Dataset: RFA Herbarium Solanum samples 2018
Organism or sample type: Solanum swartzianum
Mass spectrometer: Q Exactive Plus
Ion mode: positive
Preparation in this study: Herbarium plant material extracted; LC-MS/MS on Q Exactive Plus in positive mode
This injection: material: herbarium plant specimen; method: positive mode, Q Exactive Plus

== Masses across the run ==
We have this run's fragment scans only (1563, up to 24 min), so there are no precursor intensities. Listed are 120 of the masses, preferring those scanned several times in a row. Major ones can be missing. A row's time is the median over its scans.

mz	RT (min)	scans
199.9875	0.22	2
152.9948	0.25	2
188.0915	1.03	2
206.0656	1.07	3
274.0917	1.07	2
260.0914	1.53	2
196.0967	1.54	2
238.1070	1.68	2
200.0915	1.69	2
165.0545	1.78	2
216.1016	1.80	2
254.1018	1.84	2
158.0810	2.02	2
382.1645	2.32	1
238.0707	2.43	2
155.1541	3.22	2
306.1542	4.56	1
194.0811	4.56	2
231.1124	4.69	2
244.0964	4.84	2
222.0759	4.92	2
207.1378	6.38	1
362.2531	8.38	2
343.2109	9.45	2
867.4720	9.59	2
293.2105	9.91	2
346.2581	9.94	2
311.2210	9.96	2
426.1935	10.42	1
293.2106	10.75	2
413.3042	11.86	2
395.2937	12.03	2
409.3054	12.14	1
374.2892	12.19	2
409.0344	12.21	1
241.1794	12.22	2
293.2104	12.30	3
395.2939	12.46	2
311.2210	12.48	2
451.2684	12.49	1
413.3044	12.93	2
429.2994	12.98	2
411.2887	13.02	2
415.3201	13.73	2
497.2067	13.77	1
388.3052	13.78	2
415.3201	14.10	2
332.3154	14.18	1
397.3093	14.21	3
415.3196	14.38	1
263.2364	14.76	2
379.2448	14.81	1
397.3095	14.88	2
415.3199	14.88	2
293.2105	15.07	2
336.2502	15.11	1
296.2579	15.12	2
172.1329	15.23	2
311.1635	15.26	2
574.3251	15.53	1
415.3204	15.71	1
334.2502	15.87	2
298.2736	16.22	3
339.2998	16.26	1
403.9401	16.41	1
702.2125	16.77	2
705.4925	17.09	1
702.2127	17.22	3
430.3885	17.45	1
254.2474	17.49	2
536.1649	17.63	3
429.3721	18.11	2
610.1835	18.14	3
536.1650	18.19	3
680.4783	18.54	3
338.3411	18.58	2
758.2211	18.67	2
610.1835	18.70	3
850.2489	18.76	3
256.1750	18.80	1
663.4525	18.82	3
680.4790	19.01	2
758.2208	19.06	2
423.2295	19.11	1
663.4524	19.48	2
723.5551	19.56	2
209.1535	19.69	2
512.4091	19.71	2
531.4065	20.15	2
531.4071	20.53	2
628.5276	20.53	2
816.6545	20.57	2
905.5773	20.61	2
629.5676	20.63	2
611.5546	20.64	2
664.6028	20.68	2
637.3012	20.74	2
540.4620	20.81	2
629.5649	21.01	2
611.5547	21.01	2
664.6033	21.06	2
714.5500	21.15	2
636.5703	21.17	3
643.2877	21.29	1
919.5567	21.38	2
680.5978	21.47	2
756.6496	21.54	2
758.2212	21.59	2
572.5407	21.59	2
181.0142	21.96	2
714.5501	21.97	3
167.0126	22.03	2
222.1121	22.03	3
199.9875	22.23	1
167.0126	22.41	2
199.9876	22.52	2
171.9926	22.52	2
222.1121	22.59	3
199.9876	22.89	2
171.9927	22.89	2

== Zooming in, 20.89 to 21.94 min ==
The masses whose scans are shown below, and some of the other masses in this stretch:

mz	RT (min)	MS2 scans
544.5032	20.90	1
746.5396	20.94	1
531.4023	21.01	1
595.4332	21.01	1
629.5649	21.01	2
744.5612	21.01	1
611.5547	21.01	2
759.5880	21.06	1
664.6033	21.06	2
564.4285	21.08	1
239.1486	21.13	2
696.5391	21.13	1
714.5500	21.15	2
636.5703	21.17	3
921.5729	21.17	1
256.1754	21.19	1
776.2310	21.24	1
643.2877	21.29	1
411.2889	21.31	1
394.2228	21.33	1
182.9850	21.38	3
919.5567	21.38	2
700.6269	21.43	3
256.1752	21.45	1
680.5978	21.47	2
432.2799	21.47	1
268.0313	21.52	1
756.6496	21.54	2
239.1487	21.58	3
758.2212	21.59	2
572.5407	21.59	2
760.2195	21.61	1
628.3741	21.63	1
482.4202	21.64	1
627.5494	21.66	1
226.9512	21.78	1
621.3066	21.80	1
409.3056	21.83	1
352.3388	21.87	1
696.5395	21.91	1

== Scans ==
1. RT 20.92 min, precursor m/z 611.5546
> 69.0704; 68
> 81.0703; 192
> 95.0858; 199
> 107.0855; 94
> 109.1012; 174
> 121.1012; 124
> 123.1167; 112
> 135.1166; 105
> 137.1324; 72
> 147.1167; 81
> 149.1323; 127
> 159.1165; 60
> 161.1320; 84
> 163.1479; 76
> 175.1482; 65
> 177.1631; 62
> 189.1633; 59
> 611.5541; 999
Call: Tentative formulas, best first: C45H71+ 0.51. Under C45H71+: fragment formulas: 189.1633 C14H21+, 177.1631 C13H21+, 175.1482 C13H19+, 163.1479 C12H19+, 161.1320 C12H17+, 159.1165 C12H15+, 149.1323 C11H17+, 147.1167 C11H15+, 137.1324 C10H17+, 135.1166 C10H15+, 123.1167 C9H15+, 121.1012 C9H13+, 109.1012 C8H13+, 107.0855 C8H11+, 95.0858 C7H11+, 81.0703 C6H9+, 69.0704 C5H9+.

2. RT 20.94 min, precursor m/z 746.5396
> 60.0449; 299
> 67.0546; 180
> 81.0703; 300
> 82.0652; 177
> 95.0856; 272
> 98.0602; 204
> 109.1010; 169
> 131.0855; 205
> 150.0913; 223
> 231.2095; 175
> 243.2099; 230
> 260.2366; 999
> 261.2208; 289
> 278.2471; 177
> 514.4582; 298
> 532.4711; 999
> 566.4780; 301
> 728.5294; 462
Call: Formula C40H75NO11 ([M+H]+), rings plus double bonds: 4. No structure assigned.
Fragment ions:
  728.5294 = C40H74NO10+ loss of H2O
  566.4780 = C34H64NO5+
  532.4711 = C34H62NO3+
  278.2471 = C18H32NO+
  261.2208 = C18H29O+
  260.2366 = C18H30N+
  243.2099 = C18H27+
  231.2095 = C17H27+
  150.0913 = C9H12NO+
  131.0855 = C10H11+
  109.1010 = C8H13+
  98.0602 = C5H8NO+
  95.0856 = C7H11+
  82.0652 = C5H8N+
  81.0703 = C6H9+
  67.0546 = C5H7+
  60.0449 = C2H6NO+

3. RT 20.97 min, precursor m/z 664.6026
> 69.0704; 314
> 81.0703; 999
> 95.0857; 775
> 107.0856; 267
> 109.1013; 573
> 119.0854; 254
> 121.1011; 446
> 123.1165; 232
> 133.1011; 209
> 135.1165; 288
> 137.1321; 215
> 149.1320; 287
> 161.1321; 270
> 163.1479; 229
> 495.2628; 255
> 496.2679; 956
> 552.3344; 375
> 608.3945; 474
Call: Low-mass fragments fit 163.1479 C12H19+, 161.1321 C12H17+, 149.1320 C11H17+, 137.1321 C10H17+, 135.1165 C10H15+, 133.1011 C10H13+, 123.1165 C9H15+, 121.1011 C9H13+, 119.0854 C9H11+, 109.1013 C8H13+, 107.0856 C8H11+, 95.0857 C7H11+.

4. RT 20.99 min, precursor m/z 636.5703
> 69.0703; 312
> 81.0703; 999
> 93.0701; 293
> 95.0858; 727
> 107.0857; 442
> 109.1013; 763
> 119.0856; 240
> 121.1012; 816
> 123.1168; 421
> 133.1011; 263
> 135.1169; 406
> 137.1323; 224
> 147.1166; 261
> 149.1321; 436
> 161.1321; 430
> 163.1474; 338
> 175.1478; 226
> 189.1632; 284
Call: Ion C43H74NO2+, likely [M+NH4]+ of C43H70O2; structure open.
Fragment ions:
  189.1632 = C14H21+
  175.1478 = C13H19+
  163.1474 = C12H19+
  161.1321 = C12H17+
  149.1321 = C11H17+
  147.1166 = C11H15+
  137.1323 = C10H17+
  135.1169 = C10H15+
  133.1011 = C10H13+
  123.1168 = C9H15+
  121.1012 = C9H13+
  119.0856 = C9H11+
  109.1013 = C8H13+
  107.0857 = C8H11+
  95.0858 = C7H11+
  93.0701 = C7H9+
  81.0703 = C6H9+
  69.0703 = C5H9+

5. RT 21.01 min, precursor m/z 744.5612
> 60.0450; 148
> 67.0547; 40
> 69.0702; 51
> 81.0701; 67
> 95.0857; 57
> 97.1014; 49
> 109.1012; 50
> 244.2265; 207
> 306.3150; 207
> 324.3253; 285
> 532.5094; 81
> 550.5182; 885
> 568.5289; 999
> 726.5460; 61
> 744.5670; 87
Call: Ion C41H78NO10+, likely [M+H]+ of C41H77NO10; structure open.
Chance of each structure for C41H77NO10 [M+H]+:
  CCCCCCCCCCCCC(O)C(=O)NC(COC1OC(C(=O)O)C(O)C(O)C1O)C(O)CCCCCCCCCC1CC1CCCCCC (0.50)
  not listed (0.50)
Fragment ions:
  744.5670 = C41H78NO10+ (precursor)
  568.5289 = C35H70NO4+
  550.5182 = C35H68NO3+
  532.5094 = C35H66NO2+
  324.3253 = C21H42NO+
  306.3150 = C21H40N+
  244.2265 = C14H30NO2+
  109.1012 = C8H13+
  97.1014 = C7H13+
  95.0857 = C7H11+
  81.0701 = C6H9+
  69.0702 = C5H9+
  67.0547 = C5H7+
  60.0450 = C2H6NO+

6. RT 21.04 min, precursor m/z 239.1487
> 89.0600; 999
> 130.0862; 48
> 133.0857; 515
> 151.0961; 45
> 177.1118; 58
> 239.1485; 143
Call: [M+H]+ of C10H22O6, probably pentaethylene glycol, OCCOCCOCCOCCOCCO.
Chance of each structure for C10H22O6 [M+H]+:
  pentaethylene glycol, OCCOCCOCCOCCOCCO (0.90)
  not listed (0.10)
Fragment ions:
  239.1485 = C10H23O6+ (precursor)
  177.1118 = C8H17O4+ (piece *CCOCCOCCOCCO)
  151.0961 = C6H15O4+ (piece *OCCOCCOCCO)
  133.0857 = C6H13O3+ (piece *CCOCCOCCO)
  89.0600 = C4H9O2+ (piece *CCOCCO)

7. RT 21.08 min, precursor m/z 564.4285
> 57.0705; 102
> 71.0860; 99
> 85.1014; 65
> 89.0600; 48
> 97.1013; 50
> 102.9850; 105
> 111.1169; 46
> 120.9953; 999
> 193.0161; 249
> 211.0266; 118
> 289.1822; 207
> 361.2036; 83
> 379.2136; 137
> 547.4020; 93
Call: The ion is C30H62NO6S+.
Fragment ions:
  547.4020 = C30H59O6S+ loss of NH3
  379.2136 = C18H35O6S+
  211.0266 = C6H11O6S+
  193.0161 = C6H9O5S+
  120.9953 = C3H5O3S+
  111.1169 = C8H15+
  102.9850 = C3H3O2S+
  97.1013 = C7H13+
  85.1014 = C6H13+
  71.0860 = C5H11+
  57.0705 = C4H9+

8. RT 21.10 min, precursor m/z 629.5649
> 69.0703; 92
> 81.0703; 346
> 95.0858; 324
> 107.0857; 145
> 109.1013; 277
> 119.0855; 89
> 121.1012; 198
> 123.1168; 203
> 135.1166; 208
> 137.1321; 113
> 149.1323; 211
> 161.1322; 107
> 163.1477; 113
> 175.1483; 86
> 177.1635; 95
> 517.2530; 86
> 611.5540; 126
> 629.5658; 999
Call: Formula C45H72O ([M+H]+), rings plus double bonds: 10. No structure assigned.
Fragment ions:
  629.5658 = C45H73O+ (precursor)
  611.5540 = C45H71+ loss of H2O
  177.1635 = C13H21+
  175.1483 = C13H19+
  163.1477 = C12H19+
  161.1322 = C12H17+
  149.1323 = C11H17+
  137.1321 = C10H17+
  135.1166 = C10H15+
  123.1168 = C9H15+
  121.1012 = C9H13+
  119.0855 = C9H11+
  109.1013 = C8H13+
  107.0857 = C8H11+
  95.0858 = C7H11+
  81.0703 = C6H9+
  69.0703 = C5H9+

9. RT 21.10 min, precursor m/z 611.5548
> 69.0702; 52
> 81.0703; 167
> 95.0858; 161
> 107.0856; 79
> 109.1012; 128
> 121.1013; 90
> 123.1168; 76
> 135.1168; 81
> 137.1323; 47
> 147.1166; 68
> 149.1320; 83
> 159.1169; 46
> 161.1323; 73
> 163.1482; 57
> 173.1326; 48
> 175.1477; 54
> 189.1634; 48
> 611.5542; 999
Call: Comes out with scan 8, and the two masses fit one molecule, C45H72O, as [M+H]+ there and [M+H-H2O]+ here. Going by this scan only: Low-mass fragments fit 173.1326 C13H17+, 163.1482 C12H19+, 161.1323 C12H17+, 159.1169 C12H15+, 149.1320 C11H17+, 147.1166 C11H15+, 137.1323 C10H17+, 135.1168 C10H15+, 123.1168 C9H15+, 121.1013 C9H13+, 109.1012 C8H13+, 107.0856 C8H11+, 95.0858 C7H11+, 81.0703 C6H9+, 69.0702 C5H9+. Tentative formulas, best first: C45H71+ 0.49.

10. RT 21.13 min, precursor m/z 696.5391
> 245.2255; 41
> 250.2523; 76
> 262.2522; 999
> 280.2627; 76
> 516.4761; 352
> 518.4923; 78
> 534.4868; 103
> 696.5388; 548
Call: Ion C40H74NO8+, likely [M+H]+ of C40H73NO8; structure open.
Fragment ions:
  696.5388 = C40H74NO8+ (precursor)
  534.4868 = C34H64NO3+
  518.4923 = C34H64NO2+
  516.4761 = C34H62NO2+
  280.2627 = C18H34NO+
  262.2522 = C18H32N+
  250.2523 = C17H32N+
  245.2255 = C18H29+

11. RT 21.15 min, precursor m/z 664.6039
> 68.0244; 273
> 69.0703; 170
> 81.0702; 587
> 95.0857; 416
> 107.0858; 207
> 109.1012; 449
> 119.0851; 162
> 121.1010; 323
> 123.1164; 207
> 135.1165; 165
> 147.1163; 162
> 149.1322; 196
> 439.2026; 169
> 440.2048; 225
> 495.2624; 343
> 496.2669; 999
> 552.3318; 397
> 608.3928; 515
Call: Low-mass fragments fit 149.1322 C11H17+, 147.1163 C11H15+, 135.1165 C10H15+, 123.1164 C9H15+, 121.1010 C9H13+, 119.0851 C9H11+, 109.1012 C8H13+, 107.0858 C8H11+, 95.0857 C7H11+, 81.0702 C6H9+, 68.0244 C2H2N3+.

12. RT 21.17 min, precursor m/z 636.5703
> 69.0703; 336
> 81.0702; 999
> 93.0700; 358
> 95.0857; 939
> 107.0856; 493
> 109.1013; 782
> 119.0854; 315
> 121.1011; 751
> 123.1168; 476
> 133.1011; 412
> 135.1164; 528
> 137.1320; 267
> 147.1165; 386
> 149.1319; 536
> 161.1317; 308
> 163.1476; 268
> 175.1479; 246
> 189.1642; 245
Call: Ion C43H74NO2+, likely [M+NH4]+ of C43H70O2; structure open.
Fragment ions:
  189.1642 = C14H21+
  175.1479 = C13H19+
  163.1476 = C12H19+
  161.1317 = C12H17+
  149.1319 = C11H17+
  147.1165 = C11H15+
  137.1320 = C10H17+
  135.1164 = C10H15+
  133.1011 = C10H13+
  123.1168 = C9H15+
  121.1011 = C9H13+
  119.0854 = C9H11+
  109.1013 = C8H13+
  107.0856 = C8H11+
  95.0857 = C7H11+
  93.0700 = C7H9+
  81.0702 = C6H9+
  69.0703 = C5H9+

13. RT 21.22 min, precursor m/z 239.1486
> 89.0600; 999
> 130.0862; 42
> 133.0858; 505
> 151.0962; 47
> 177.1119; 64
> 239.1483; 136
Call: The ion is C10H23O6+. Class: Organooxygen compounds.
Fragment ions:
  239.1483 = C10H23O6+ (precursor)
  177.1119 = C8H17O4+ loss of C2H6O2
  151.0962 = C6H15O4+ loss of C4H8O2
  133.0858 = C6H13O3+
  89.0600 = C4H9O2+

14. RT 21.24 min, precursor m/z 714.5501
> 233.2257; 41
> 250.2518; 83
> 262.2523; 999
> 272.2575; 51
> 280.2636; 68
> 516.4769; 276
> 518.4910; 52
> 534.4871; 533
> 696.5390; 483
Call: Ion C40H76NO9+, likely [M+H]+ of C40H75NO9; structure open.
Fragment ions:
  696.5390 = C40H74NO8+ loss of H2O
  534.4871 = C34H64NO3+
  518.4910 = C34H64NO2+
  516.4769 = C34H62NO2+
  280.2636 = C18H34NO+
  272.2575 = C16H34NO2+
  262.2523 = C18H32N+
  250.2518 = C17H32N+
  233.2257 = C17H29+

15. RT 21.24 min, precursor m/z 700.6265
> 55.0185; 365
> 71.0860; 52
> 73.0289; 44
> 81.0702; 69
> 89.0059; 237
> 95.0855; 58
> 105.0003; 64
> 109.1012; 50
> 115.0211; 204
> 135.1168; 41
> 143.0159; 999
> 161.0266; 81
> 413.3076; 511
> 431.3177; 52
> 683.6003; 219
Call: Neutral losses: NH3 to 683.6003. Low-mass fragments fit 95.0855 C7H11+, 81.0702 C6H9+.

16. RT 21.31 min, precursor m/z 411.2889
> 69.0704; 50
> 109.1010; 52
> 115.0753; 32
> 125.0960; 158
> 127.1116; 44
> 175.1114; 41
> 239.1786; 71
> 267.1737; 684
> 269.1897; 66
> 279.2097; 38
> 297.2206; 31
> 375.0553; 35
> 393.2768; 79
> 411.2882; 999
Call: The ion is C27H39O3+.
Fragment ions:
  411.2882 = C27H39O3+ (precursor)
  297.2206 = C21H29O+
  279.2097 = C21H27+
  269.1897 = C19H25O+
  267.1737 = C19H23O+
  239.1786 = C18H23+
  175.1114 = C12H15O+
  127.1116 = C8H15O+
  125.0960 = C8H13O+
  115.0753 = C6H11O2+
  109.1010 = C8H13+
  69.0704 = C5H9+

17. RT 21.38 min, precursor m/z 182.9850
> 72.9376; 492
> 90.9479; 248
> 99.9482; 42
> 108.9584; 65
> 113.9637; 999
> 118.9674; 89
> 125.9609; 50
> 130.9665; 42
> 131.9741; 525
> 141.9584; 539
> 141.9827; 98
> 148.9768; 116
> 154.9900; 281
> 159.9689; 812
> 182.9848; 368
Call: Reads as inorganic or metal-containing ion.

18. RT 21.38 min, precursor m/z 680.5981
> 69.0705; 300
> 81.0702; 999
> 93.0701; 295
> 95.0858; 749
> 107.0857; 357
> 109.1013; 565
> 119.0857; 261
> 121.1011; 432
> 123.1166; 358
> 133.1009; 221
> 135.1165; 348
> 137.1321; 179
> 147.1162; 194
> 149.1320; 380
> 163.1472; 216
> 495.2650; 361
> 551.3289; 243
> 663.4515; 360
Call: Ion C45H78NO3+, likely [M+NH4]+ of C45H74O3; structure open.
Fragment ions:
  163.1472 = C12H19+
  149.1320 = C11H17+
  147.1162 = C11H15+
  137.1321 = C10H17+
  135.1165 = C10H15+
  133.1009 = C10H13+
  123.1166 = C9H15+
  121.1011 = C9H13+
  119.0857 = C9H11+
  109.1013 = C8H13+
  107.0857 = C8H11+
  95.0858 = C7H11+
  93.0701 = C7H9+
  81.0702 = C6H9+
  69.0705 = C5H9+

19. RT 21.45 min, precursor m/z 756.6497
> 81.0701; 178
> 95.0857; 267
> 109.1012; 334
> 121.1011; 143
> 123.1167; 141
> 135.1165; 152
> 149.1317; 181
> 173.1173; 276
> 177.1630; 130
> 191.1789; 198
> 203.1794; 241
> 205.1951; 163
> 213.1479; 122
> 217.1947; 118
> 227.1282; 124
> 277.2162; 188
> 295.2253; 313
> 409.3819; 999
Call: Ion formula probably C48H86NO5+.
Fragment ions:
  409.3819 = C30H49+
  277.2162 = C18H29O2+
  227.1282 = C12H19O4+
  217.1947 = C16H25+
  213.1479 = C12H21O3+
  205.1951 = C15H25+
  203.1794 = C15H23+
  191.1789 = C14H23+
  177.1630 = C13H21+
  173.1173 = C9H17O3+
  149.1317 = C11H17+
  135.1165 = C10H15+
  123.1167 = C9H15+
  121.1011 = C9H13+
  109.1012 = C8H13+
  95.0857 = C7H11+
  81.0701 = C6H9+

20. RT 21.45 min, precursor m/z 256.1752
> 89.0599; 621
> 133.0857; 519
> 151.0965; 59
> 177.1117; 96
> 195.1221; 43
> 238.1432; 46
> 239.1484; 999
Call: [M+NH4]+ of C10H22O6; best candidate, uncertain: pentaethylene glycol, OCCOCCOCCOCCOCCO.
Chance of each structure for C10H22O6 [M+NH4]+:
  pentaethylene glycol, OCCOCCOCCOCCOCCO (0.51)
  not listed (0.49)
Fragment ions:
  239.1484 = C10H23O6+ loss of NH3
  195.1221 = C8H19O5+ loss of C2H7NO
  177.1117 = C8H17O4+
  151.0965 = C6H15O4+
  133.0857 = C6H13O3+
  89.0599 = C4H9O2+

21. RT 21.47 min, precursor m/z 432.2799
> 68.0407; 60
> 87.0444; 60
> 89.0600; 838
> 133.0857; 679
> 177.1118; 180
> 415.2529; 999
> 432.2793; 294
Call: [M+NH4]+ of C18H38O10: Nonaethylene glycol, OCCOCCOCCOCCOCCOCCOCCOCCOCCO, or an isomer much like it.
Chance of each structure for C18H38O10 [M+NH4]+:
  Nonaethylene glycol, OCCOCCOCCOCCOCCOCCOCCOCCOCCO (0.43)
  not listed (0.57)
Fragment ions:
  432.2793 = C18H42NO10+ (precursor)
  415.2529 = C18H39O10+ loss of NH3
  177.1118 = C8H17O4+
  133.0857 = C6H13O3+
  89.0600 = C4H9O2+
  87.0444 = C4H7O2+

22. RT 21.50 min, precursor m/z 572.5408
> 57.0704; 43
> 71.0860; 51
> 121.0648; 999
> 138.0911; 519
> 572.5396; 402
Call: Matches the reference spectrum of N-[2-(4-hydroxyphenyl)ethyl]triacontanamide. Formula C38H69NO2, ion [M+H]+, structure CCCCCCCCCCCCCCCCCCCCCCCCCCCCCC(=O)NCCc1ccc(O)cc1. The spectrum does not place double bonds or branches.
Fragment ions:
  572.5396 = C38H70NO2+ (precursor)
  138.0911 = C8H12NO+
  121.0648 = C8H9O+
  71.0860 = C5H11+
  57.0704 = C4H9+

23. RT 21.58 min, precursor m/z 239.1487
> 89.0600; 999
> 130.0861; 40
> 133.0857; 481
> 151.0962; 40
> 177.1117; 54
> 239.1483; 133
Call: [M+H]+ of C10H22O6, probably pentaethylene glycol, OCCOCCOCCOCCOCCO.
Chance of each structure for C10H22O6 [M+H]+:
  pentaethylene glycol, OCCOCCOCCOCCOCCO (0.90)
  not listed (0.10)
Fragment ions:
  239.1483 = C10H23O6+ (precursor)
  177.1117 = C8H17O4+ (piece *CCOCCOCCOCCO)
  151.0962 = C6H15O4+ (piece *OCCOCCOCCO)
  133.0857 = C6H13O3+ (piece *CCOCCOCCO)
  89.0600 = C4H9O2+ (piece *CCOCCO)

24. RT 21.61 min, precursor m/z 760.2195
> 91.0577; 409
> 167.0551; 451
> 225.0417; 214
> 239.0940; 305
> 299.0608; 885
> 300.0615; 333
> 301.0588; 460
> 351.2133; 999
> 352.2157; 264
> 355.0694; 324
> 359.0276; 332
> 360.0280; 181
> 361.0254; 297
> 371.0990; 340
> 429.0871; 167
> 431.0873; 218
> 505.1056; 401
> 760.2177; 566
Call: Reads as siloxane background ion.

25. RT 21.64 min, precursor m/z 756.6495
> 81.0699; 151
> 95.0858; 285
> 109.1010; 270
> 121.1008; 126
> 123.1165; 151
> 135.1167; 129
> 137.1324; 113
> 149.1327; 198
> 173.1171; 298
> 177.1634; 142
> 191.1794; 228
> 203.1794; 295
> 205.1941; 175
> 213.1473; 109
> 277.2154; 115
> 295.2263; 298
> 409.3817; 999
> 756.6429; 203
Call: Ion formula probably C48H86NO5+.
Fragment ions:
  756.6429 = C48H86NO5+ (precursor)
  409.3817 = C30H49+
  295.2263 = C18H31O3+
  277.2154 = C18H29O2+
  205.1941 = C15H25+
  203.1794 = C15H23+
  191.1794 = C14H23+
  177.1634 = C13H21+
  173.1171 = C9H17O3+
  149.1327 = C11H17+
  137.1324 = C10H17+
  135.1167 = C10H15+
  123.1165 = C9H15+
  121.1008 = C9H13+
  109.1010 = C8H13+
  95.0858 = C7H11+
  81.0699 = C6H9+

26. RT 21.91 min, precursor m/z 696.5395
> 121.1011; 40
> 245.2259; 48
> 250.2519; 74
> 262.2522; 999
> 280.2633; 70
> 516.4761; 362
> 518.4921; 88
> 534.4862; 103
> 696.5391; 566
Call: The ion is C40H74NO8+.
Fragment ions:
  696.5391 = C40H74NO8+ (precursor)
  534.4862 = C34H64NO3+
  518.4921 = C34H64NO2+
  516.4761 = C34H62NO2+
  280.2633 = C18H34NO+
  262.2522 = C18H32N+
  250.2519 = C17H32N+
  245.2259 = C18H29+
  121.1011 = C9H13+

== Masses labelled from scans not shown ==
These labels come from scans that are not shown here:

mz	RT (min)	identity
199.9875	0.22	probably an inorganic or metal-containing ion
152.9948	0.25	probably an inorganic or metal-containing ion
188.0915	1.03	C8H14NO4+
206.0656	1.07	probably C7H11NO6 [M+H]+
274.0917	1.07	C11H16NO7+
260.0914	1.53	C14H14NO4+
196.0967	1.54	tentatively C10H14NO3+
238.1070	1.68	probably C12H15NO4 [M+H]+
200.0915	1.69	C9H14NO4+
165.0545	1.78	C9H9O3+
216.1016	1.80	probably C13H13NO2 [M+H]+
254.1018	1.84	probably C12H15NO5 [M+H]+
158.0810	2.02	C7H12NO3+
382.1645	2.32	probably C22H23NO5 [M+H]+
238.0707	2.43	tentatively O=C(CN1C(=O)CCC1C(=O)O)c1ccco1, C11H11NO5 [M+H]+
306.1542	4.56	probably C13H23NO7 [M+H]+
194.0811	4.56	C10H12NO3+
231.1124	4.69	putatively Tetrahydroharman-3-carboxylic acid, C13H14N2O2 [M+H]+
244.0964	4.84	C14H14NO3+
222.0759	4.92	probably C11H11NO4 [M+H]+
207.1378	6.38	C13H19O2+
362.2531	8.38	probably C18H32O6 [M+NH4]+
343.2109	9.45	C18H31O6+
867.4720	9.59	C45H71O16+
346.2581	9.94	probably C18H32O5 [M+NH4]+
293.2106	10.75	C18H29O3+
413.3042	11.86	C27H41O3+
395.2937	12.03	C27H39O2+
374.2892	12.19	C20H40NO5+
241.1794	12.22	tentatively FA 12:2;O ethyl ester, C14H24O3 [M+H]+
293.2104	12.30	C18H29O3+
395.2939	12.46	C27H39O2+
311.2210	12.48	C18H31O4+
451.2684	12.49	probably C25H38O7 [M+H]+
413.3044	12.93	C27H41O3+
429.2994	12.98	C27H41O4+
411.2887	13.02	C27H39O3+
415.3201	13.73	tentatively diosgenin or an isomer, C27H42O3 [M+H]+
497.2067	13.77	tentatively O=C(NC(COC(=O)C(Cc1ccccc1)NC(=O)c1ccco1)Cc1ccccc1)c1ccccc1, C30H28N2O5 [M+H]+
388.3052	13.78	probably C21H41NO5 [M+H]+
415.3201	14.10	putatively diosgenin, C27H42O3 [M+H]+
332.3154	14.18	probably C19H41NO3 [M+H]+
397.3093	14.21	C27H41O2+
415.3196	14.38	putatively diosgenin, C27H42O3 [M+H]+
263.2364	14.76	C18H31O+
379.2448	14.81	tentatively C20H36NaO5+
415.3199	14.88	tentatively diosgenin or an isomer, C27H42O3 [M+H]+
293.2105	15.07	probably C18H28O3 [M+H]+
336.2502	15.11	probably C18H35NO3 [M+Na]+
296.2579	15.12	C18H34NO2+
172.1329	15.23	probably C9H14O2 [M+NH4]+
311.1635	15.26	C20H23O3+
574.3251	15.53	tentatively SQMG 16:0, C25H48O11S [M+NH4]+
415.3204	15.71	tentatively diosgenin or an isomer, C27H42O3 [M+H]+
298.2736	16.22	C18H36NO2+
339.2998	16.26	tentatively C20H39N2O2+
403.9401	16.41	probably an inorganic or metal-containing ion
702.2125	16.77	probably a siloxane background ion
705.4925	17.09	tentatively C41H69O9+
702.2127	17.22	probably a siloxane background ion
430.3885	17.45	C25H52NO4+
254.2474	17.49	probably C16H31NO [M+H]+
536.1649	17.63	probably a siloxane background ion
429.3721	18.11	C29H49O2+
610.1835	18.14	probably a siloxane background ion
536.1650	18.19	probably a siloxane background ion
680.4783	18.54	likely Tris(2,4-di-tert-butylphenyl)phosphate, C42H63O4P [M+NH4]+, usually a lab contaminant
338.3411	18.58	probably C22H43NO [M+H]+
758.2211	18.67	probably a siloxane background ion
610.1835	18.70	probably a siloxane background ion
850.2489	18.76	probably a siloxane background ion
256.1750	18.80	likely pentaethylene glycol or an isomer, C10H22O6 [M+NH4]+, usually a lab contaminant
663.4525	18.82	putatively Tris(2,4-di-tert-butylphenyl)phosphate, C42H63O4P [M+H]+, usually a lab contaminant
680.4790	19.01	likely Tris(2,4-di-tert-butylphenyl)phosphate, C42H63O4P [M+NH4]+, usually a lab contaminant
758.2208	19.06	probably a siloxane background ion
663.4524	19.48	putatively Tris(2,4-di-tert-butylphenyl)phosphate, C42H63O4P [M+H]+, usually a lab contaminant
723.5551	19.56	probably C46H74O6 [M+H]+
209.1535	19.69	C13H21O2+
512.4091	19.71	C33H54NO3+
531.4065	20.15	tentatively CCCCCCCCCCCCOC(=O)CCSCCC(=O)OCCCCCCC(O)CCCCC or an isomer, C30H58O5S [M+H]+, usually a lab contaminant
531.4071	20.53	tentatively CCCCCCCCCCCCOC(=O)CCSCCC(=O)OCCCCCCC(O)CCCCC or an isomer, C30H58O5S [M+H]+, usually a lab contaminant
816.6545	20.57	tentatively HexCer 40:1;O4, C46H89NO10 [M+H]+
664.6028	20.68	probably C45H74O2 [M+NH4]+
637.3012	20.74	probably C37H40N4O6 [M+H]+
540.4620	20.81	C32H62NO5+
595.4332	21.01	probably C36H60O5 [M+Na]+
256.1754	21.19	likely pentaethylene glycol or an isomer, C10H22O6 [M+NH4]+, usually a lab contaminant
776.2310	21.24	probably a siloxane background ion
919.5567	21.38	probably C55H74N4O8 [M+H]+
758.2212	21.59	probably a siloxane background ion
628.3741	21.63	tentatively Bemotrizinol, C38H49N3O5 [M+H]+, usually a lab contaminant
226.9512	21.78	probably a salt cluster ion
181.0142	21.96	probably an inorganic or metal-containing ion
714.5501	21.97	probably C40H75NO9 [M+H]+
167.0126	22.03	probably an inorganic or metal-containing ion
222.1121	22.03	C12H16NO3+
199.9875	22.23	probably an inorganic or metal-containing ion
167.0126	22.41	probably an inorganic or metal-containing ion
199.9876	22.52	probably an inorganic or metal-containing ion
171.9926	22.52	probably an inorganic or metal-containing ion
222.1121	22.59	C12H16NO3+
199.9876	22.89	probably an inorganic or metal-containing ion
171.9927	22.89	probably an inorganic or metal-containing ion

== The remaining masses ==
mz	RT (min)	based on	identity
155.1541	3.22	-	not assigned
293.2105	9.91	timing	probably [M+H-2H2O]+ of the molecule that gives 346.2581 (C18H32O5)
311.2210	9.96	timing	probably [M+H-H2O]+ of the molecule that gives 346.2581 (C18H32O5)
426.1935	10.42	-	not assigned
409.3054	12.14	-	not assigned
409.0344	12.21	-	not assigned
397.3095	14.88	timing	probably [M+H-H2O]+ of the molecule that gives 415.3199 (tentatively diosgenin or an isomer)
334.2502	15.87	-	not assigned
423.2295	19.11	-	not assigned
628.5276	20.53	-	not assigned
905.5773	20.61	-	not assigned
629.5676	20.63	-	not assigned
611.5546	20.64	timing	probably [M+H-2H2O]+ of the molecule that gives 664.6028 (C45H74O2)
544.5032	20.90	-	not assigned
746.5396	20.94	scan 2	probably C40H75NO11 [M+H]+
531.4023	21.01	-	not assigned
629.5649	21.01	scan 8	probably C45H72O [M+H]+
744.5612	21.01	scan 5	probably C41H77NO10 [M+H]+
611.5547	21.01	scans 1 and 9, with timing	probably [M+H-H2O]+ of the molecule that gives 629.5649 (C45H72O)
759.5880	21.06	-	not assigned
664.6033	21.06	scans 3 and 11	not assigned
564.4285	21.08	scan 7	C30H62NO6S+
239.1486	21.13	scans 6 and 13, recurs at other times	likely pentaethylene glycol, C10H22O6 [M+H]+, usually a lab contaminant (perhaps background, or a peak's tail)
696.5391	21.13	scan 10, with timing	probably [M+H-H2O]+ of the molecule that gives 714.5500 (C40H75NO9)
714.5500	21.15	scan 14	probably C40H75NO9 [M+H]+
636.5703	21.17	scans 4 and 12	probably C43H70O2 [M+NH4]+
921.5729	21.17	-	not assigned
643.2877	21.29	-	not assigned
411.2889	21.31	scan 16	C27H39O3+
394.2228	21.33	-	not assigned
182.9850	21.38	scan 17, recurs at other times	probably an inorganic or metal-containing ion (perhaps background, or a peak's tail)
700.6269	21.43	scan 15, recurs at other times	not assigned (perhaps background, or a peak's tail)
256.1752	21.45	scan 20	tentatively pentaethylene glycol, C10H22O6 [M+NH4]+, usually a lab contaminant
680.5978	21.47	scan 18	probably C45H74O3 [M+NH4]+
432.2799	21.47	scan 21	Nonaethylene glycol or an isomer, C18H38O10 [M+NH4]+, usually a lab contaminant
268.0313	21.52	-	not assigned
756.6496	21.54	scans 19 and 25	tentatively C48H86NO5+
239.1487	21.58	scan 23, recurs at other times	likely pentaethylene glycol, C10H22O6 [M+H]+, usually a lab contaminant (perhaps background, or a peak's tail)
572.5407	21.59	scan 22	putatively N-[2-(4-hydroxyphenyl)ethyl]triacontanamide or an isomer, C38H69NO2 [M+H]+
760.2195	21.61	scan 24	probably a siloxane background ion
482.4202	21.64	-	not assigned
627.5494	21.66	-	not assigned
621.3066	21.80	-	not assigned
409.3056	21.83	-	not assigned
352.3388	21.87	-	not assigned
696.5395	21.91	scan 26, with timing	probably [M+H-H2O]+ of the molecule that gives 714.5501 (C40H75NO9)

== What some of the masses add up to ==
- At 9.94 min, 3 masses probably come from one molecule, C18H32O5: 346.2581 [M+NH4]+, 311.2210 [M+H-H2O]+ and 293.2105 [M+H-2H2O]+.
- At 14.88 min, 2 masses probably come from one molecule, tentatively diosgenin or an isomer (C27H42O3): 415.3199 [M+H]+ and 397.3095 [M+H-H2O]+.
- At 20.68 min, 2 masses probably come from one molecule, C45H74O2: 664.6028 [M+NH4]+ and 611.5546 [M+H-2H2O]+.
- At 21.01 min, 2 masses probably come from one molecule, C45H72O: 629.5649 [M+H]+ and 611.5547 [M+H-H2O]+.
- At 21.15 min, 2 masses probably come from one molecule, C40H75NO9: 714.5500 [M+H]+ and 696.5391 [M+H-H2O]+.
- At 21.97 min, 2 masses probably come from one molecule, C40H75NO9: 714.5501 [M+H]+ and 696.5395 [M+H-H2O]+.